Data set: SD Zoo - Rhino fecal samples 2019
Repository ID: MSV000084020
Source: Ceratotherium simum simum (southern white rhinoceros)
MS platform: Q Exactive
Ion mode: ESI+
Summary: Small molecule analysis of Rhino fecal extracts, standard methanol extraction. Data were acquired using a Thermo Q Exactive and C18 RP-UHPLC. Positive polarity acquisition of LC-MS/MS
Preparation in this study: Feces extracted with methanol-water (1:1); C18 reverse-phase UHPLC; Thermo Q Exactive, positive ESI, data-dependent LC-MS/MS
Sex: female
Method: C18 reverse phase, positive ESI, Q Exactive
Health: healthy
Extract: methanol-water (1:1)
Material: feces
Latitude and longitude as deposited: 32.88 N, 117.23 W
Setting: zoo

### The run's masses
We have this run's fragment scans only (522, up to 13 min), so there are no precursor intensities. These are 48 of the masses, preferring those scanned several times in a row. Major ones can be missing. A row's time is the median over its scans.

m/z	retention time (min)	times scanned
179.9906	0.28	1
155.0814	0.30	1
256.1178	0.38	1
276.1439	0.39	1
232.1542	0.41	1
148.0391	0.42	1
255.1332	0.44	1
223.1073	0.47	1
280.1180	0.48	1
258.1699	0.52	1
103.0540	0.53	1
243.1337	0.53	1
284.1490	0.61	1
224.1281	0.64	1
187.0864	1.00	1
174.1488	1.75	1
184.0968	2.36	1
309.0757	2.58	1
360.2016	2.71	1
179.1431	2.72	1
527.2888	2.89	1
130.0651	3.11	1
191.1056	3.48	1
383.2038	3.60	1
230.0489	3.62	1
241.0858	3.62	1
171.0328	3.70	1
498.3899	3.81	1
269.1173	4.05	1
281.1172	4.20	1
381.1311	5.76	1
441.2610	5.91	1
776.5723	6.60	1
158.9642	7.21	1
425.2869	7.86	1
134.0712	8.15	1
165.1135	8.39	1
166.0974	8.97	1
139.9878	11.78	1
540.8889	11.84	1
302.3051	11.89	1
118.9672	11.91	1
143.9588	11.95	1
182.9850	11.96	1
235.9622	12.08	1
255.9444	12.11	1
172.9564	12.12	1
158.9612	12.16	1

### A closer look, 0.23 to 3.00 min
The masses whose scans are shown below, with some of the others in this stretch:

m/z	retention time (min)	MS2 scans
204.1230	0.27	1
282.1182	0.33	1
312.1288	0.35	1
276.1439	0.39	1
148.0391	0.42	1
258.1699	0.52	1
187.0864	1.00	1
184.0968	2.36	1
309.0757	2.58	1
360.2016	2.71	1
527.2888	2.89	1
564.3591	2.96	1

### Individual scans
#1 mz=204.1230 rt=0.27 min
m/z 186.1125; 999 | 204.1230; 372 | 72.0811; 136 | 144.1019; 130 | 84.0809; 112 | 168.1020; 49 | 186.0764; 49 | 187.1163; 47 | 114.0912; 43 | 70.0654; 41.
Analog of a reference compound (CCCNC(C=O)C(O)C(O)C(O)CO); mass difference -18.0106, -H2O. 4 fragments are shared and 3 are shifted. Ion formula C9H18NO4+. Treat the relationship as a lead only.
Assigned peaks: m/z 72.0811 C4H10N+ loss of C5H8O4; m/z 84.0809 C5H10N+ loss of C4H8O4; m/z 114.0912 C6H12NO+ loss of C3H6O3; m/z 144.1019 C7H14NO2+ loss of C2H4O2; m/z 168.1020 C9H14NO2+ loss of 2 H2O; m/z 186.1125 C9H16NO3+ loss of H2O; m/z 204.1230 precursor

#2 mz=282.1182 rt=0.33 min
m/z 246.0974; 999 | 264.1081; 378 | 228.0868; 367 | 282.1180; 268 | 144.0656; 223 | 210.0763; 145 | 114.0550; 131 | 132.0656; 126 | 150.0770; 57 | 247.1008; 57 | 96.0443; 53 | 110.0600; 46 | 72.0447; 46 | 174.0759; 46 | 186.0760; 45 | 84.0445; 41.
Likely formula C10H19NO8 ([M+H]+, ion C10H20NO8+).
Assigned peaks: m/z 72.0447 C3H6NO+; m/z 84.0445 C4H6NO+ loss of C6H14O7; m/z 96.0443 C5H6NO+; m/z 110.0600 C6H8NO+; m/z 114.0550 C5H8NO2+ loss of C5H12O6; m/z 132.0656 C5H10NO3+ loss of C5H10O5; m/z 144.0656 C6H10NO3+ loss of C4H10O5; m/z 150.0770 C5H12NO4+ loss of C5H8O4; m/z 174.0759 C7H12NO4+ loss of C3H8O4; m/z 186.0760 C8H12NO4+; m/z 210.0763 C10H12NO4+; m/z 228.0868 C10H14NO5+ loss of 3 H2O; m/z 246.0974 C10H16NO6+ loss of 2 H2O; m/z 264.1081 C10H18NO7+ loss of H2O; m/z 282.1180 precursor

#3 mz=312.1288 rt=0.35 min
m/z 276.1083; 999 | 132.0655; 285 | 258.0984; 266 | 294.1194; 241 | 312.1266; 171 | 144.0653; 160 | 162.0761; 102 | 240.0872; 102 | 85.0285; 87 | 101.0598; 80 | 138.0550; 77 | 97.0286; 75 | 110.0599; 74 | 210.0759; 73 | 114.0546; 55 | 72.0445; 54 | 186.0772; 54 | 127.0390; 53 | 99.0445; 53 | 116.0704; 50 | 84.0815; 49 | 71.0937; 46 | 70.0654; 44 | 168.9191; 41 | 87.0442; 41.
Likely formula C11H21NO9 ([M+H]+, ion C11H22NO9+).
Assigned peaks: m/z 70.0654 C4H8N+; m/z 72.0445 C3H6NO+; m/z 84.0815 C5H10N+; m/z 85.0285 C4H5O2+; m/z 87.0442 C4H7O2+; m/z 97.0286 C5H5O2+; m/z 99.0445 C5H7O2+; m/z 101.0598 C5H9O2+; m/z 110.0599 C6H8NO+; m/z 114.0546 C5H8NO2+ loss of C6H14O7; m/z 116.0704 C5H10NO2+ loss of C6H12O7; m/z 127.0390 C6H7O3+; m/z 132.0655 C5H10NO3+ loss of C6H12O6; m/z 138.0550 C7H8NO2+; m/z 144.0653 C6H10NO3+ loss of C5H12O6; m/z 162.0761 C6H12NO4+ loss of C5H10O5; m/z 210.0759 C10H12NO4+; m/z 240.0872 C11H14NO5+; m/z 276.1083 C11H18NO7+ loss of 2 H2O; m/z 294.1194 C11H20NO8+ loss of H2O; m/z 312.1266 precursor

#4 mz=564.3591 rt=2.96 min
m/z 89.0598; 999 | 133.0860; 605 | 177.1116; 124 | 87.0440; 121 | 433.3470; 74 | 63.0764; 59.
C24H50O13, seen as [M+NH4]+; assigned to dodecaethylene glycol, OCCOCCOCCOCCOCCOCCOCCOCCOCCOCCOCCOCCO.
Assigned peaks: m/z 87.0440 C4H7O2+; m/z 89.0598 C4H9O2+ (piece *CCOCCO); m/z 133.0860 C6H13O3+ (piece *CCOCCOCCO); m/z 177.1116 C8H17O4+ (piece *CCOCCOCCOCCO)
Structure candidates for C24H50O13 [M+NH4]+, most likely first: dodecaethylene glycol, OCCOCCOCCOCCOCCOCCOCCOCCOCCOCCOCCOCCO, p=0.96; not listed, p=0.04

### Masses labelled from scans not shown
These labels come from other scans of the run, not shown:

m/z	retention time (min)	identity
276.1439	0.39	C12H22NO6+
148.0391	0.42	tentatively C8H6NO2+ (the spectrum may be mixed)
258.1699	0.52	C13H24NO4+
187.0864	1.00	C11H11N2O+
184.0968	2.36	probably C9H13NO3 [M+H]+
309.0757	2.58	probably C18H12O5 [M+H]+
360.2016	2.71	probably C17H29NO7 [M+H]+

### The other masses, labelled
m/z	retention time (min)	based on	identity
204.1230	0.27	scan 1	C9H18NO4+
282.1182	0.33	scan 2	probably C10H19NO8 [M+H]+
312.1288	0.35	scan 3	probably C11H21NO9 [M+H]+
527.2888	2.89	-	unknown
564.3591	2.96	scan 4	dodecaethylene glycol, C24H50O13 [M+NH4]+, usually a lab contaminant